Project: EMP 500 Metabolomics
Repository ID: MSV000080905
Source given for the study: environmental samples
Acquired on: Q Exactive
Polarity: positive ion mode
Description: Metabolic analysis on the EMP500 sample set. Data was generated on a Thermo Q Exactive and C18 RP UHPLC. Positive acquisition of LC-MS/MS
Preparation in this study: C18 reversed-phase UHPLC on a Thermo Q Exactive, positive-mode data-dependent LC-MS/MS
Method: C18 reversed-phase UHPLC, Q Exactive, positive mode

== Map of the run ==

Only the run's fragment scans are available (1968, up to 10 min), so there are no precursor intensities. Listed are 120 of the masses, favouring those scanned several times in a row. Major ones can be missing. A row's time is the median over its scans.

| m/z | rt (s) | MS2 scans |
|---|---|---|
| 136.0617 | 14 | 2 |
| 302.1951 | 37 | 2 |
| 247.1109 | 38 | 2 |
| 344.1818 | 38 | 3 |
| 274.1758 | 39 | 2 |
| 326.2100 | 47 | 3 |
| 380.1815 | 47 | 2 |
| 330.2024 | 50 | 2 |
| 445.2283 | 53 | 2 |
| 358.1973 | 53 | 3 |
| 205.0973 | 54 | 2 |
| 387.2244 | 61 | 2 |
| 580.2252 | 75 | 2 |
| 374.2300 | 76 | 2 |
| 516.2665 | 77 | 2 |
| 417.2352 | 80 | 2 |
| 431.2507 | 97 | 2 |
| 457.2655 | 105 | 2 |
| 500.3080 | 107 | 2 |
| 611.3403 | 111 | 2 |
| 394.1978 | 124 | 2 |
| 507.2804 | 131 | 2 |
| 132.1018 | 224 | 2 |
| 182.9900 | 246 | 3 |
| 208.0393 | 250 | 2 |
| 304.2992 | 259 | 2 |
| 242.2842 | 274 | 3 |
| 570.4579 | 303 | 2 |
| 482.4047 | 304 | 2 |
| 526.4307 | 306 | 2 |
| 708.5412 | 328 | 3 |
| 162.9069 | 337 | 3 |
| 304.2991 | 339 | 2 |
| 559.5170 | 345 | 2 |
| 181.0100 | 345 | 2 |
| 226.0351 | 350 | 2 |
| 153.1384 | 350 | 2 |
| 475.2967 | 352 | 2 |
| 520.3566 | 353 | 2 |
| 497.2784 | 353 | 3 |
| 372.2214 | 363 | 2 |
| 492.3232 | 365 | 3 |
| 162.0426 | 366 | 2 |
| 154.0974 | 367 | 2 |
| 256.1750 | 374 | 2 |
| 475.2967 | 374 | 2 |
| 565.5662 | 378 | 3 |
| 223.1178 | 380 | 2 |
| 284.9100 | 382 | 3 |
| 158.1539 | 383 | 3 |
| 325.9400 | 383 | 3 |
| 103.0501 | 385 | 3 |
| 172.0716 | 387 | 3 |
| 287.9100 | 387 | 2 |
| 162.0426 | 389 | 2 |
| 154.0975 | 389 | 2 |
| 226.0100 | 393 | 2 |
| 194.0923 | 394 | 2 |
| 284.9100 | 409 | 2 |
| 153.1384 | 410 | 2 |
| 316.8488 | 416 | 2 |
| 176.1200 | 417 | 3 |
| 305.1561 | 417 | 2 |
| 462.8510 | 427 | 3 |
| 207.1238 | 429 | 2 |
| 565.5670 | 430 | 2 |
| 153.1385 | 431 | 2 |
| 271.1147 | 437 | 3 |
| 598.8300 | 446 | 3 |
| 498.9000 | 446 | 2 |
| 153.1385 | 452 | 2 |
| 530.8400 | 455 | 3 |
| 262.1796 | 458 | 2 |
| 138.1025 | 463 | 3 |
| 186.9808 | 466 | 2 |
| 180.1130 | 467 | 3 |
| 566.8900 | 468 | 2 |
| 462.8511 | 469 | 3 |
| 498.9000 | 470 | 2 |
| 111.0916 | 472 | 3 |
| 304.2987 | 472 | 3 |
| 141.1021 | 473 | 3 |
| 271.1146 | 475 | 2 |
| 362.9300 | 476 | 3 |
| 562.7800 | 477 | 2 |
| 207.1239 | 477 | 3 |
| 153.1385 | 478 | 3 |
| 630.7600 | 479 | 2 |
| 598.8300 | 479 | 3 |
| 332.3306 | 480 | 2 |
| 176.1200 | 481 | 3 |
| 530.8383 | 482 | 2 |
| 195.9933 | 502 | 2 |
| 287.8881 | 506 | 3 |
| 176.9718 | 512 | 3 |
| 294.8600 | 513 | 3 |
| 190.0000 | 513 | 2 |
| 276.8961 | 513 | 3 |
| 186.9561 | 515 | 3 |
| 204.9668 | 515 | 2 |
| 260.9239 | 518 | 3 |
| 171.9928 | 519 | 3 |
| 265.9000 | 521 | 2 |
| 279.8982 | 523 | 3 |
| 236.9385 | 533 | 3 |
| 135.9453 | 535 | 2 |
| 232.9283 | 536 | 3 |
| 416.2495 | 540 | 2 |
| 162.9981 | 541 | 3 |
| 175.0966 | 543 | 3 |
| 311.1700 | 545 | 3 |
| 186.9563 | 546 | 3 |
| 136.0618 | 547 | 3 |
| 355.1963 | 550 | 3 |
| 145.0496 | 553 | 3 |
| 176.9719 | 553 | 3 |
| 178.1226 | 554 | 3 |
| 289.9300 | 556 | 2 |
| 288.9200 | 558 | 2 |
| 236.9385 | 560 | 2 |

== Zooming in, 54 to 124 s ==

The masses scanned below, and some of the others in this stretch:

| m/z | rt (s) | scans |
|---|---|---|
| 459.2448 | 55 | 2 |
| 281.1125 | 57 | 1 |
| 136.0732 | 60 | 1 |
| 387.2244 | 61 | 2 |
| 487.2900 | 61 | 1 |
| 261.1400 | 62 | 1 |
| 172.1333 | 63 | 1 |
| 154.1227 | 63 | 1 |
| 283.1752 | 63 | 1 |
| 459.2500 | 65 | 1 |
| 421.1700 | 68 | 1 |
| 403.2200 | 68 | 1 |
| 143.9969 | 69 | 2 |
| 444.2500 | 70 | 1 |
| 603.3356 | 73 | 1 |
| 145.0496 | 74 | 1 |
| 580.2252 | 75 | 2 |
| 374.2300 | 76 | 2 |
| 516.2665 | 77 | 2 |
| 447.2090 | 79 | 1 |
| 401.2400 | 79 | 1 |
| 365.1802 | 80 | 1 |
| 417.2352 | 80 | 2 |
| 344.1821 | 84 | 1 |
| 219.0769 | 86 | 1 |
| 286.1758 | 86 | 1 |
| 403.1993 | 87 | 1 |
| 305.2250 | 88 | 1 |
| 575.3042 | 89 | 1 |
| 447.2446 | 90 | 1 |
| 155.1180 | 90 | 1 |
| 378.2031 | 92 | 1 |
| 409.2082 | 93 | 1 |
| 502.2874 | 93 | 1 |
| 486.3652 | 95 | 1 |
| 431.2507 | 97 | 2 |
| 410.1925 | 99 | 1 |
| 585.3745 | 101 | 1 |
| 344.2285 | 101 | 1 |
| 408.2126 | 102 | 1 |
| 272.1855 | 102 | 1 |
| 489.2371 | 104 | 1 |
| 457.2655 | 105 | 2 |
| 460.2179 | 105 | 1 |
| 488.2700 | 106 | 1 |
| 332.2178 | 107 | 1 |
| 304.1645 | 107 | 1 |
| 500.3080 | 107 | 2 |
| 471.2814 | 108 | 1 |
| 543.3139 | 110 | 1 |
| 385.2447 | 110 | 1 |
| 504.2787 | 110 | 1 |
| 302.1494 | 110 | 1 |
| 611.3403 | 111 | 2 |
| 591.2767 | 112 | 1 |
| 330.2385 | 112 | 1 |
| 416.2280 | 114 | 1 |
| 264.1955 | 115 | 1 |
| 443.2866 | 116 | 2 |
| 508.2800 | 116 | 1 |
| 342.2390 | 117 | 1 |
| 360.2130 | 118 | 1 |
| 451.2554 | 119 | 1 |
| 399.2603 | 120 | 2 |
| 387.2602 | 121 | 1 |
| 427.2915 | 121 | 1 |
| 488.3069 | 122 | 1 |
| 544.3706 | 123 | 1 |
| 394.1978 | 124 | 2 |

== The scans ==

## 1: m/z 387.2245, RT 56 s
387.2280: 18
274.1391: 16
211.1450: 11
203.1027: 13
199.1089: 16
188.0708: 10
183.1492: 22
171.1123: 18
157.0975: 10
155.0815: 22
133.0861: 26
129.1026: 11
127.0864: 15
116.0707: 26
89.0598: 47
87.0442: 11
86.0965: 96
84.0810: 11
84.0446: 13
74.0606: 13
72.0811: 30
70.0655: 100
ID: Tentative composition C17H31N4O6+. Confidence 0.69.
Peak assignments:
- m/z 387.2280 C17H31N4O6+ (precursor)
- m/z 274.1391 C11H20N3O5+
- m/z 211.1450 C11H19N2O2+
- m/z 203.1027 C8H15N2O4+
- m/z 199.1089 C9H15N2O3+
- m/z 188.0708 C11H10NO2+
- m/z 183.1492 C10H19N2O+
- m/z 171.1123 C8H15N2O2+
- m/z 157.0975 C7H13N2O2+
- m/z 155.0815 C7H11N2O2+
- m/z 133.0861 C6H13O3+
- m/z 129.1026 C6H13N2O+
- m/z 127.0864 C6H11N2O+
- m/z 116.0707 C5H10NO2+
- m/z 89.0598 C4H9O2+
- m/z 87.0442 C4H7O2+
- m/z 86.0965 C5H12N+
- m/z 84.0810 C5H10N+
- m/z 84.0446 C4H6NO+
- m/z 74.0606 C3H8NO+
- m/z 72.0811 C4H10N+
- m/z 70.0655 C4H8N+

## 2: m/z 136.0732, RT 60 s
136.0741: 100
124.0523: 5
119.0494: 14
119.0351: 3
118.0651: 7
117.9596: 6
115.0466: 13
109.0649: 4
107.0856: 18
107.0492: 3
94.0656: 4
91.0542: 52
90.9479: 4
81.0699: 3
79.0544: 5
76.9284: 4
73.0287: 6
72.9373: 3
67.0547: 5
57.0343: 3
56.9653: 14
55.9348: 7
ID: Composition C6H11NNaO+; not identified further. Another ion of the same compound would help confirm this.

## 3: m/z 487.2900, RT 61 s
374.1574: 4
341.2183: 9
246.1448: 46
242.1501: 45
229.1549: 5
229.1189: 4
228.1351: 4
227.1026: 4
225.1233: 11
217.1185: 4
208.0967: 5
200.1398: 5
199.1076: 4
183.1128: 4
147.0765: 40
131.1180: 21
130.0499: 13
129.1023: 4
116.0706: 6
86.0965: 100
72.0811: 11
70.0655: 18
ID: Fragments with one fitting formula: 147.0765 C5H11N2O3+, 130.0499 C5H8NO3+, 116.0706 C5H10NO2+, 86.0965 C5H12N+, 72.0811 C4H10N+, 70.0655 C4H8N+.

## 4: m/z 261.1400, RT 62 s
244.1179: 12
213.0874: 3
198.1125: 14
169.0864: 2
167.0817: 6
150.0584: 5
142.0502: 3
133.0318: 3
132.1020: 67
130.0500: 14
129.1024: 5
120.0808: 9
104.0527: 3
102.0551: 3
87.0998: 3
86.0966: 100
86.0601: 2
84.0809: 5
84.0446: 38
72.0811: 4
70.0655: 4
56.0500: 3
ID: Fragments with one fitting formula: 86.0966 C5H12N+, 84.0446 C4H6NO+.

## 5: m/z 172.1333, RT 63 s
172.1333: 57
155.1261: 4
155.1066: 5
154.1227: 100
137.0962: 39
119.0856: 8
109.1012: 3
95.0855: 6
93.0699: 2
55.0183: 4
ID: Neutral formula C9H17NO2 ([M+H]+); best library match gabapentin, SMILES NCC1(CC(=O)O)CCCCC1. (Organic acids and derivatives / Carboxylic acids and derivatives).
Peak assignments:
- m/z 172.1333 C9H18NO2+ (precursor)
- m/z 155.1066 C9H15O2+ (loss of NH3)
- m/z 154.1227 C9H16NO+ (loss of H2O)
- m/z 137.0962 C9H13O+ (loss of H2O + NH3)
- m/z 119.0856 C9H11+ (loss of 2 H2O + NH3)
- m/z 109.1012 C8H13+ (loss of CH5NO2)
- m/z 95.0855 C7H11+ (loss of C2H7NO2)
- m/z 93.0699 C7H9+
- m/z 55.0183 C3H3O+

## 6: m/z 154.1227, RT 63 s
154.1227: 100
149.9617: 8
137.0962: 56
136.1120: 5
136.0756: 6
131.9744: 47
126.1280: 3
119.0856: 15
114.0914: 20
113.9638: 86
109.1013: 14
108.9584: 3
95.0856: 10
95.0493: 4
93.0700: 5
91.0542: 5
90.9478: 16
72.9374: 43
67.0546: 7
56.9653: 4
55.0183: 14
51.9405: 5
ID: Elutes with scan 5, and together they fit one molecule, C9H17NO2, as [M+H]+ there and [M+H-H2O]+ here. Going by this scan only: Likely inorganic or metal-containing ion. Confidence 0.80.

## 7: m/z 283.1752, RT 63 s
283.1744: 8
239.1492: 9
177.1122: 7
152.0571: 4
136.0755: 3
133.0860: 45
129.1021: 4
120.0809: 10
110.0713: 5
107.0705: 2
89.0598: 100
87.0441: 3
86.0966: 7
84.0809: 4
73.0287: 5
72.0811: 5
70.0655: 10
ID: Fragments with one fitting formula: 120.0809 C8H10N+, 89.0598 C4H9O2+, 86.0966 C5H12N+, 70.0655 C4H8N+. Formula candidates: C12H27O7+ 0.36. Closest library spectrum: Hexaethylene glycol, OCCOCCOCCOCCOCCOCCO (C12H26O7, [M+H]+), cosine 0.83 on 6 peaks; too weak to name it.

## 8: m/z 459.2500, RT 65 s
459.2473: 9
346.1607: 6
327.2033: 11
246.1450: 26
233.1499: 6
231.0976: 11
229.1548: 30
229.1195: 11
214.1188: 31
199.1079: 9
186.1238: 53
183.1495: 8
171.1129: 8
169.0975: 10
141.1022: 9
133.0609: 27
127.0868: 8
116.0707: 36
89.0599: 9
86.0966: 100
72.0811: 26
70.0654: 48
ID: Fragments with one fitting formula: 116.0707 C5H10NO2+, 89.0599 C4H9O2+, 86.0966 C5H12N+, 72.0811 C4H10N+, 70.0654 C4H8N+.

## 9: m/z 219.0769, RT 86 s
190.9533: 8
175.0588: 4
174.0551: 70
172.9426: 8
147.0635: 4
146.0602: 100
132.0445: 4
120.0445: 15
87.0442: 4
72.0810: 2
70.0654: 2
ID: Likely formula C11H10N2O3 ([M+H]+, ion C11H11N2O3+). Confidence 0.72.
Peak assignments:
- m/z 174.0551 C10H8NO2+ (loss of CH3NO)
- m/z 146.0602 C9H8NO+ (loss of C2H3NO2)
- m/z 132.0445 C8H6NO+ (loss of C3H5NO2)
- m/z 120.0445 C7H6NO+ (loss of C4H5NO2)
- m/z 87.0442 C4H7O2+

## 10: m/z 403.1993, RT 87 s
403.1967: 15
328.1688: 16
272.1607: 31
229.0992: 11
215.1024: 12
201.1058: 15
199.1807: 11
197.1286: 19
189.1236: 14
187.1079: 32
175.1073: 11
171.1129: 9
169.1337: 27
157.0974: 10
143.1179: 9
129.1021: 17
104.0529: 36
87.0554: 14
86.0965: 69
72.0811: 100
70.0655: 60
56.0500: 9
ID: Losses from the precursor: C2H5NO2 to 328.1688. Fragments with one fitting formula: 87.0554 C3H7N2O+, 86.0965 C5H12N+, 72.0811 C4H10N+, 70.0655 C4H8N+, 56.0500 C3H6N+.

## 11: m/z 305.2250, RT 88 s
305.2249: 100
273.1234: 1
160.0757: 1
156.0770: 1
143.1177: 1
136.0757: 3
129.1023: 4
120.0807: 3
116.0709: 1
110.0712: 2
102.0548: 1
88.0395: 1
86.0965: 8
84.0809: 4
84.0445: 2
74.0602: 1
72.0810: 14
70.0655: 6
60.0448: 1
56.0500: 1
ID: Formula candidates: C15H33N2O2S+ 0.72. If right, neutral C15H32N2O2S, [M+H]+. Assuming C15H33N2O2S+: peaks explained: 143.1177 C7H15N2O+, 136.0757 C8H10NO+, 129.1023 C6H13N2O+, 120.0807 C8H10N+, 116.0709 C5H10NO2+, 102.0548 C4H8NO2+, 88.0395 C3H6NO2+, 86.0965 C5H12N+, 84.0809 C5H10N+, 84.0445 C4H6NO+, 74.0602 C3H8NO+, 72.0810 C4H10N+, 70.0655 C4H8N+, 60.0448 C2H6NO+, 56.0500 C3H6N+.

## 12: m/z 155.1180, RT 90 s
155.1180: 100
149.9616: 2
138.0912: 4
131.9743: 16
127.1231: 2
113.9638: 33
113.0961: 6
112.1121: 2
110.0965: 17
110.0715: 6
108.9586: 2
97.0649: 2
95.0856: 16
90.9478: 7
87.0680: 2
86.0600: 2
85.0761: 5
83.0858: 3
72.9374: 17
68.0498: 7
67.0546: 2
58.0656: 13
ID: Likely formula C8H14N2O ([M+H]+, ion C8H15N2O+).

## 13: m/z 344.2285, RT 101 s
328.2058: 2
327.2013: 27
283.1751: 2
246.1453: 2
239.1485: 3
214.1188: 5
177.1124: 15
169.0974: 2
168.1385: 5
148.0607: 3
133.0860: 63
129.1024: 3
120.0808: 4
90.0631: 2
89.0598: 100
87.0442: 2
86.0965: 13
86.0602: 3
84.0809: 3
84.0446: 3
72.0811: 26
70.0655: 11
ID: Composition C14H34NO8+; not identified further. Confidence 1.00. Likely class: Organooxygen compounds.
Peak assignments:
- m/z 327.2013 C14H31O8+ (loss of NH3)
- m/z 177.1124 C8H17O4+
- m/z 168.1385 C10H18NO+
- m/z 133.0860 C6H13O3+
- m/z 89.0598 C4H9O2+

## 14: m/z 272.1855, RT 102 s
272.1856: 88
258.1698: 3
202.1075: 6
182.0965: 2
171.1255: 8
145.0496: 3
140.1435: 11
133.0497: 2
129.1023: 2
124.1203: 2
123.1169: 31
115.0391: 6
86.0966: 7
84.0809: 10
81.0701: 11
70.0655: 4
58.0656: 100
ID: Likely formula C14H25NO4 ([M+H]+, ion C14H26NO4+). Confidence 0.96. Likely class: Fatty Acyls.
Peak assignments:
- m/z 272.1856 C14H26NO4+ (precursor)
- m/z 202.1075 C9H16NO4+ (loss of C5H10)
- m/z 140.1435 C9H18N+
- m/z 123.1169 C9H15+
- m/z 115.0391 C5H7O3+
- m/z 86.0966 C5H12N+
- m/z 84.0809 C5H10N+
- m/z 81.0701 C6H9+
- m/z 58.0656 C3H8N+
Chance of each structure for C14H25NO4 [M+H]+:
- COC(=O)CCC(=O)OC1CC(C)(C)NC(C)(C)C1 0.25
- CC1(C)CC(OC(=O)CCCC(=O)O)CC(C)(C)N1 0.23
- CC(CC(=O)OC1CC(C)(C)NC(C)(C)C1)C(=O)O 0.04
- other 0.48

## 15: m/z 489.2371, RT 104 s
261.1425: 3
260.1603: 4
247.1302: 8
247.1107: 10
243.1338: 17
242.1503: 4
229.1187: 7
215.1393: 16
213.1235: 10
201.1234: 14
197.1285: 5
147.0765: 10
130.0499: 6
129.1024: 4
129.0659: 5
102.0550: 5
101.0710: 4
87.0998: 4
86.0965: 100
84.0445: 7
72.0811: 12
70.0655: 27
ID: Tentative composition C21H37N4O7S+. Confidence 0.59.
Peak assignments:
- m/z 260.1603 C11H22N3O4+
- m/z 247.1302 C10H19N2O5+
- m/z 243.1338 C11H19N2O4+
- m/z 229.1187 C10H17N2O4+
- m/z 215.1393 C10H19N2O3+
- m/z 213.1235 C10H17N2O3+
- m/z 201.1234 C9H17N2O3+
- m/z 197.1285 C10H17N2O2+
- m/z 147.0765 C5H11N2O3+
- m/z 130.0499 C5H8NO3+
- m/z 129.0659 C5H9N2O2+
- m/z 102.0550 C4H8NO2+
- m/z 101.0710 C4H9N2O+
- m/z 86.0965 C5H12N+
- m/z 84.0445 C4H6NO+
- m/z 72.0811 C4H10N+
- m/z 70.0655 C4H8N+

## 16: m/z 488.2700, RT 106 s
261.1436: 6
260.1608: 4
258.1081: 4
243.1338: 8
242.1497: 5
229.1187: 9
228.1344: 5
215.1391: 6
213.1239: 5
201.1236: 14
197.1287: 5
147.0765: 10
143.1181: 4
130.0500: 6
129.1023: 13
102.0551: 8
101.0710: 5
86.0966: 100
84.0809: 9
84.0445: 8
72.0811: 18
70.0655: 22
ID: Composition C21H38N5O8+; not identified further. Confidence 0.97.
Peak assignments:
- m/z 261.1436 C11H21N2O5+
- m/z 260.1608 C11H22N3O4+
- m/z 258.1081 C10H16N3O5+
- m/z 243.1338 C11H19N2O4+
- m/z 242.1497 C11H20N3O3+
- m/z 229.1187 C10H17N2O4+
- m/z 228.1344 C10H18N3O3+
- m/z 215.1391 C10H19N2O3+
- m/z 213.1239 C10H17N2O3+
- m/z 201.1236 C9H17N2O3+
- m/z 197.1287 C10H17N2O2+
- m/z 147.0765 C5H11N2O3+
- m/z 143.1181 C7H15N2O+
- m/z 130.0500 C5H8NO3+
- m/z 129.1023 C6H13N2O+
- m/z 102.0551 C4H8NO2+
- m/z 101.0710 C4H9N2O+
- m/z 86.0966 C5H12N+
- m/z 84.0809 C5H10N+
- m/z 84.0445 C4H6NO+
- m/z 72.0811 C4H10N+
- m/z 70.0655 C4H8N+

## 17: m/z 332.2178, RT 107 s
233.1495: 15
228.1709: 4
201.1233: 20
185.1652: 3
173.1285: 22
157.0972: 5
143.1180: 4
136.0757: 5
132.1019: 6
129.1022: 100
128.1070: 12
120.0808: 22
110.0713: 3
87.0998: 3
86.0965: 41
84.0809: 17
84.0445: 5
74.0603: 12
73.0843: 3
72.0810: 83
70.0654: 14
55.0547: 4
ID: Likely formula C15H29N3O5 ([M+H]+, ion C15H30N3O5+). Confidence 0.96.
Peak assignments:
- m/z 233.1495 C10H21N2O4+ (loss of C5H9NO)
- m/z 228.1709 C11H22N3O2+
- m/z 201.1233 C9H17N2O3+
- m/z 173.1285 C8H17N2O2+
- m/z 157.0972 C7H13N2O2+
- m/z 143.1180 C7H15N2O+
- m/z 136.0757 C8H10NO+
- m/z 132.1019 C6H14NO2+
- m/z 129.1022 C6H13N2O+
- m/z 128.1070 C7H14NO+
- m/z 120.0808 C8H10N+
- m/z 86.0965 C5H12N+
- m/z 84.0809 C5H10N+
- m/z 84.0445 C4H6NO+
- m/z 74.0603 C3H8NO+
- m/z 72.0810 C4H10N+
- m/z 70.0654 C4H8N+
Chance of each structure for C15H29N3O5 [M+H]+:
- Thr-Val-Leu, CC(C)CC(NC(=O)C(NC(=O)C(N)C(C)O)C(C)C)C(=O)O 0.08
- Val-Thr-Ile, CCC(C)C(NC(=O)C(NC(=O)C(N)C(C)C)C(C)O)C(=O)O 0.03
- other 0.89

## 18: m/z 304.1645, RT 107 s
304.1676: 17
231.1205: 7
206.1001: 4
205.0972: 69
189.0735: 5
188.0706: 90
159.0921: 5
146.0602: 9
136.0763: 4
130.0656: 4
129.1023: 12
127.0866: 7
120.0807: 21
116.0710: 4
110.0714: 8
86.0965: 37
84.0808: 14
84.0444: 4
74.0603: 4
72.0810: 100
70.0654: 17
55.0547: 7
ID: [M+H]+ of Val-trp (C16H21N3O3); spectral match. CC(C)C(N)C(=O)NC(Cc1c[nH]c2ccccc12)C(=O)O. (Carboxylic acids and derivatives).
Peak assignments:
- m/z 304.1676 C16H22N3O3+ (precursor)
- m/z 205.0972 C11H13N2O2+ (piece *NC(Cc1c[nH]c2ccccc12)C(=O)O)
- m/z 188.0706 C11H10NO2+ (piece *C(Cc1c[nH]c2ccccc12)C(=O)O)
- m/z 159.0921 C10H11N2+ tryptophan immonium
- m/z 146.0602 C9H8NO+
- m/z 136.0763 C8H10NO+
- m/z 130.0656 C9H8N+ indolylmethyl (quinolinium)
- m/z 129.1023 C6H13N2O+
- m/z 127.0866 C6H11N2O+
- m/z 120.0807 C8H10N+
- m/z 116.0710 C5H10NO2+
- m/z 110.0714 C5H8N3+
- m/z 86.0965 C5H12N+
- m/z 84.0808 C5H10N+
- m/z 84.0444 C4H6NO+
- m/z 74.0603 C3H8NO+
- m/z 72.0810 C4H10N+ valine immonium
- m/z 70.0654 C4H8N+
- m/z 55.0547 C4H7+

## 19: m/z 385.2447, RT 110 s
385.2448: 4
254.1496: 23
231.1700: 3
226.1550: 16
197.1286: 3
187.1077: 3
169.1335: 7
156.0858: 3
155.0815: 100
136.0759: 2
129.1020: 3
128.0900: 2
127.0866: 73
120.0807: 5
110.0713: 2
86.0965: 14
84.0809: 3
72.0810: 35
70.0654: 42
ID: Likely formula C18H32N4O5 ([M+H]+, ion C18H33N4O5+). Confidence 0.97. Likely class: Polypeptides.
Peak assignments:
- m/z 385.2448 C18H33N4O5+ (precursor)
- m/z 254.1496 C12H20N3O3+
- m/z 226.1550 C11H20N3O2+
- m/z 169.1335 C9H17N2O+
- m/z 155.0815 C7H11N2O2+
- m/z 127.0866 C6H11N2O+
- m/z 120.0807 C8H10N+
- m/z 86.0965 C5H12N+
- m/z 72.0810 C4H10N+
- m/z 70.0654 C4H8N+
Chance of each structure for C18H32N4O5 [M+H]+:
- CC(C)CC(NC(=O)C(NC(=O)CNC(=O)C1CCCN1)C(C)C)C(=O)O (in silico) 0.10
- CCC(C)C(NC(=O)C(NC(=O)CNC(=O)C1CCCN1)C(C)C)C(=O)O (in silico) 0.07
- other 0.83

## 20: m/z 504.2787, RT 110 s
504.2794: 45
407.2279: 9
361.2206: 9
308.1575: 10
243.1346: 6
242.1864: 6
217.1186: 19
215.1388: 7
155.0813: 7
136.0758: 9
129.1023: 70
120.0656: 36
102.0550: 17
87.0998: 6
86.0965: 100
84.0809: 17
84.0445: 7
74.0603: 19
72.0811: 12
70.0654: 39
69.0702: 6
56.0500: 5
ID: Likely formula C25H37N5O6 ([M+H]+, ion C25H38N5O6+). A better scan would help confirm this. Confidence 0.70.
Peak assignments:
- m/z 504.2794 C25H38N5O6+ (precursor)
- m/z 407.2279 C20H31N4O5+ (loss of C5H7NO)
- m/z 308.1575 C10H22N5O6+
- m/z 243.1346 C11H19N2O4+
- m/z 242.1864 C12H24N3O2+
- m/z 217.1186 C9H17N2O4+
- m/z 215.1388 C10H19N2O3+
- m/z 155.0813 C7H11N2O2+
- m/z 136.0758 C8H10NO+
- m/z 129.1023 C6H13N2O+
- m/z 120.0656 C4H10NO3+
- m/z 102.0550 C4H8NO2+
- m/z 86.0965 C5H12N+
- m/z 84.0809 C5H10N+
- m/z 84.0445 C4H6NO+
- m/z 74.0603 C3H8NO+
- m/z 72.0811 C4H10N+
- m/z 70.0654 C4H8N+
- m/z 69.0702 C5H9+
- m/z 56.0500 C3H6N+

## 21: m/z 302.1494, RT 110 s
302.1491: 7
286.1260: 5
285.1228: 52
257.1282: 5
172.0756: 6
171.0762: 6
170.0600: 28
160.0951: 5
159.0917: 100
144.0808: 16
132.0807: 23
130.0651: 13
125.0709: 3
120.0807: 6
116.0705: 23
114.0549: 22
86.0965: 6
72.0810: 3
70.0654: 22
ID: Level 3: C16H19N3O3 | [M+H]+ | trp-pro or isomer | c1[nH]c2ccccc2c1CC(N)C(=O)N1CCCC1C(=O)O. (Organic acids and derivatives / Carboxylic acids and derivatives).
Peak assignments:
- m/z 302.1491 C16H20N3O3+ (precursor)
- m/z 285.1228 C16H17N2O3+ (loss of NH3)
- m/z 257.1282 C15H17N2O2+ (loss of CH3NO)
- m/z 170.0600 C11H8NO+
- m/z 159.0917 C10H11N2+
- m/z 144.0808 C10H10N+
- m/z 132.0807 C9H10N+

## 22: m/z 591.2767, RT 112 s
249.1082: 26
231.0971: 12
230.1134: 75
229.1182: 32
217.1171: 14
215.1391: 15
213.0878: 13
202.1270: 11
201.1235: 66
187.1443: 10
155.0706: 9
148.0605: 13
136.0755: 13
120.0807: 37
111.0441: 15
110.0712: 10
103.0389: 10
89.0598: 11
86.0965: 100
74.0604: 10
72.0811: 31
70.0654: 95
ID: Fragments with one fitting formula: 155.0706 C8H11O3+, 120.0807 C8H10N+, 103.0389 C4H7O3+, 89.0598 C4H9O2+, 86.0965 C5H12N+, 74.0604 C3H8NO+, 72.0811 C4H10N+, 70.0654 C4H8N+.

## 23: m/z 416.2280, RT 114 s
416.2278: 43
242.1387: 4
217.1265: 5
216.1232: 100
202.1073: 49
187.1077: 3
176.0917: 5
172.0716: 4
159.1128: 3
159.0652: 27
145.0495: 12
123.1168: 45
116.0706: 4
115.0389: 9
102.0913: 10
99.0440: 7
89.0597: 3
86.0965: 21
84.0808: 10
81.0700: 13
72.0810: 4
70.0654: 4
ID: Likely formula C20H33NO8 ([M+H]+, ion C20H34NO8+). Confidence 0.94.
Peak assignments:
- m/z 416.2278 C20H34NO8+ (precursor)
- m/z 242.1387 C12H20NO4+
- m/z 216.1232 C10H18NO4+
- m/z 202.1073 C9H16NO4+
- m/z 176.0917 C7H14NO4+
- m/z 159.0652 C7H11O4+
- m/z 145.0495 C6H9O4+
- m/z 123.1168 C9H15+
- m/z 116.0706 C5H10NO2+
- m/z 115.0389 C5H7O3+
- m/z 102.0913 C5H12NO+
- m/z 99.0440 C5H7O2+
- m/z 86.0965 C5H12N+
- m/z 84.0808 C5H10N+
- m/z 81.0700 C6H9+
- m/z 72.0810 C4H10N+

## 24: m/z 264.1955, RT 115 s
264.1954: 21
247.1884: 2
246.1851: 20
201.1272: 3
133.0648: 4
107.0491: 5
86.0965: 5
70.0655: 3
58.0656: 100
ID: [M+H]+, C16H25NO2, CN(C)CC(c1ccc(O)cc1)C1(O)CCCCC1, Desvenlafaxine [level 2]. (Organic oxygen compounds / Organooxygen compounds).
Peak assignments:
- m/z 264.1954 C16H26NO2+ (precursor)
- m/z 246.1851 C16H24NO+ (loss of H2O)
- m/z 201.1272 C14H17O+
- m/z 133.0648 C9H9O+
- m/z 107.0491 C7H7O+
- m/z 58.0656 C3H8N+ dimethyliminium

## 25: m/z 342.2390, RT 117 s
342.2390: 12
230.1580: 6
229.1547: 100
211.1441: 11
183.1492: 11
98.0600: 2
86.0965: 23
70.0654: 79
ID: Putatively diprotin A (C17H31N3O4, [M+H]+): CCC(C)C(N)C(=O)N1CCCC1C(=O)NC(C(=O)O)C(C)CC Isomers are not excluded. Compound class: Organic acids and derivatives / Carboxylic acids and derivatives.
Peak assignments:
- m/z 342.2390 C17H32N3O4+ (precursor)
- m/z 229.1547 C11H21N2O3+
- m/z 211.1441 C11H19N2O2+
- m/z 183.1492 C10H19N2O+
- m/z 98.0600 C5H8NO+
- m/z 86.0965 C5H12N+
- m/z 70.0654 C4H8N+

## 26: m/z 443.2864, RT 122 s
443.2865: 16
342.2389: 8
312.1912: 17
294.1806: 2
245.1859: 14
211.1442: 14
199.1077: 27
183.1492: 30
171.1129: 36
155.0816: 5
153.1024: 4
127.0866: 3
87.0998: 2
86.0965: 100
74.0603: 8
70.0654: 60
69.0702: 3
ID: Likely formula C21H38N4O6 ([M+H]+, ion C21H39N4O6+). Confidence 0.97.
Peak assignments:
- m/z 443.2865 C21H39N4O6+ (precursor)
- m/z 342.2389 C17H32N3O4+
- m/z 312.1912 C15H26N3O4+
- m/z 245.1859 C12H25N2O3+
- m/z 211.1442 C11H19N2O2+
- m/z 199.1077 C9H15N2O3+
- m/z 183.1492 C10H19N2O+
- m/z 171.1129 C8H15N2O2+
- m/z 155.0816 C7H11N2O2+
- m/z 86.0965 C5H12N+
- m/z 74.0603 C3H8NO+
- m/z 70.0654 C4H8N+

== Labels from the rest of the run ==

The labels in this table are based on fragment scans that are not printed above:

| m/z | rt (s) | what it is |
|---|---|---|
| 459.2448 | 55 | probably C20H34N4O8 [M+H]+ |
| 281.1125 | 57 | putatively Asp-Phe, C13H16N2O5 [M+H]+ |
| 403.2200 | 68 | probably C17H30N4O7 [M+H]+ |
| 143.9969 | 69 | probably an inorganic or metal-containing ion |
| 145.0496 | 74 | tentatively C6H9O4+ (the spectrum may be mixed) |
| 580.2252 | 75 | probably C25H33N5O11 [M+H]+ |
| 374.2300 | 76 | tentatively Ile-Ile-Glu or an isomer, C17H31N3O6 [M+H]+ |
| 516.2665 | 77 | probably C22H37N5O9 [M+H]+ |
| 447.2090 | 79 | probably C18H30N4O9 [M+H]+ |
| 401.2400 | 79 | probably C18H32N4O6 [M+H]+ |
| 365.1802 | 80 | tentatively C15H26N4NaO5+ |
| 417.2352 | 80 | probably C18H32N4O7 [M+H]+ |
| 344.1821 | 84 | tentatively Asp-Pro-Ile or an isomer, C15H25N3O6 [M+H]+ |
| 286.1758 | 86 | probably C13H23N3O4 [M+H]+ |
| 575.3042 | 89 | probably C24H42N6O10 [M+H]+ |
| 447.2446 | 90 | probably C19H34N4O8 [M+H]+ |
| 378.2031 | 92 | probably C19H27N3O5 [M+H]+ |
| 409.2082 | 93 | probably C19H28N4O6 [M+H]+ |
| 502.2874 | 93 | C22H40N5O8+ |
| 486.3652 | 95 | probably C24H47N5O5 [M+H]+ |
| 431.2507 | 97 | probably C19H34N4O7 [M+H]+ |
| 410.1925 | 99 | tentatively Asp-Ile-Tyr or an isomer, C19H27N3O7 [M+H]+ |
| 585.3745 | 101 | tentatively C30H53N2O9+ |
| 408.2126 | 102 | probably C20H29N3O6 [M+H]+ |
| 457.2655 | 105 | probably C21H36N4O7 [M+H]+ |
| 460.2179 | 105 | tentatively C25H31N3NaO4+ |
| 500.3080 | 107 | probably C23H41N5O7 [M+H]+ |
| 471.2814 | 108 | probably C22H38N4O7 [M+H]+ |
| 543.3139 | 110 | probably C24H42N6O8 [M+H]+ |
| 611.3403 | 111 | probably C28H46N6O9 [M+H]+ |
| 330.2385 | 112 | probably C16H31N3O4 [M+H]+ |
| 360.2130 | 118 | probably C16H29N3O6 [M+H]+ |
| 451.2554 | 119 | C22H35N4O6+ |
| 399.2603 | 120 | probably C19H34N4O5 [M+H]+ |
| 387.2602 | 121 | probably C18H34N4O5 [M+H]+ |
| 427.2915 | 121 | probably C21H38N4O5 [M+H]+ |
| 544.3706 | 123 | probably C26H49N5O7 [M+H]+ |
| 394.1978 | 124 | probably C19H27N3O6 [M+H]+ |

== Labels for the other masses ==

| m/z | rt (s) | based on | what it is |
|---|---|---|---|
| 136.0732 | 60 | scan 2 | probably C6H11NNaO+ |
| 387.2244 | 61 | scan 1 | tentatively C17H31N4O6+ |
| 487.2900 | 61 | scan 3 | unassigned |
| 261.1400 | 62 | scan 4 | unassigned |
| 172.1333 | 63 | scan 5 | putatively gabapentin, C9H17NO2 [M+H]+ |
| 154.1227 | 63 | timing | probably [M+H-H2O]+ of the molecule that gives 172.1333 (putatively gabapentin) |
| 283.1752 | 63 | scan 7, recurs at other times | unassigned (perhaps background, or a peak's tail) |
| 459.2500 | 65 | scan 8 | unassigned |
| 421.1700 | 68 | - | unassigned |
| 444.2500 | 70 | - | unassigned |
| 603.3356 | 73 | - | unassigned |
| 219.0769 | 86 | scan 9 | probably C11H10N2O3 [M+H]+ |
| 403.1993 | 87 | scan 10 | unassigned |
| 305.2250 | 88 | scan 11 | unassigned |
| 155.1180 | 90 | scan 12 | probably C8H14N2O [M+H]+ |
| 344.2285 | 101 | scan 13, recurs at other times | C14H34NO8+ (perhaps background, or a peak's tail) |
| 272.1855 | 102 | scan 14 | probably C14H25NO4 [M+H]+ |
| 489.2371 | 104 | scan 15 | tentatively C21H37N4O7S+ |
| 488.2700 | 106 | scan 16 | C21H38N5O8+ |
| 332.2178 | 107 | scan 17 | probably C15H29N3O5 [M+H]+ |
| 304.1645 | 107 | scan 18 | putatively Val-trp, C16H21N3O3 [M+H]+ |
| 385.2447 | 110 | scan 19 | probably C18H32N4O5 [M+H]+ |
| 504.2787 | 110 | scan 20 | probably C25H37N5O6 [M+H]+ |
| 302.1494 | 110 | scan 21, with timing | tentatively trp-pro or an isomer, C16H19N3O3 [M+H]+, though it may just be [M+K]+ of the molecule that gives 264.1955 (putatively Desvenlafaxine) |
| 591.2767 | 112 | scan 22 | unassigned |
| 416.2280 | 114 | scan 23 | probably C20H33NO8 [M+H]+ |
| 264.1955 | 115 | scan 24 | putatively Desvenlafaxine, C16H25NO2 [M+H]+ |
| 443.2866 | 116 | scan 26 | probably C21H38N4O6 [M+H]+ |
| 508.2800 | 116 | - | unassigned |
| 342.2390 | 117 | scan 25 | putatively diprotin A or an isomer, C17H31N3O4 [M+H]+ |
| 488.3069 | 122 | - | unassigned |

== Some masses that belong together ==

- At 63 s, 2 masses probably come from one molecule, putatively gabapentin (C9H17NO2): 172.1333 [M+H]+ and 154.1227 [M+H-H2O]+.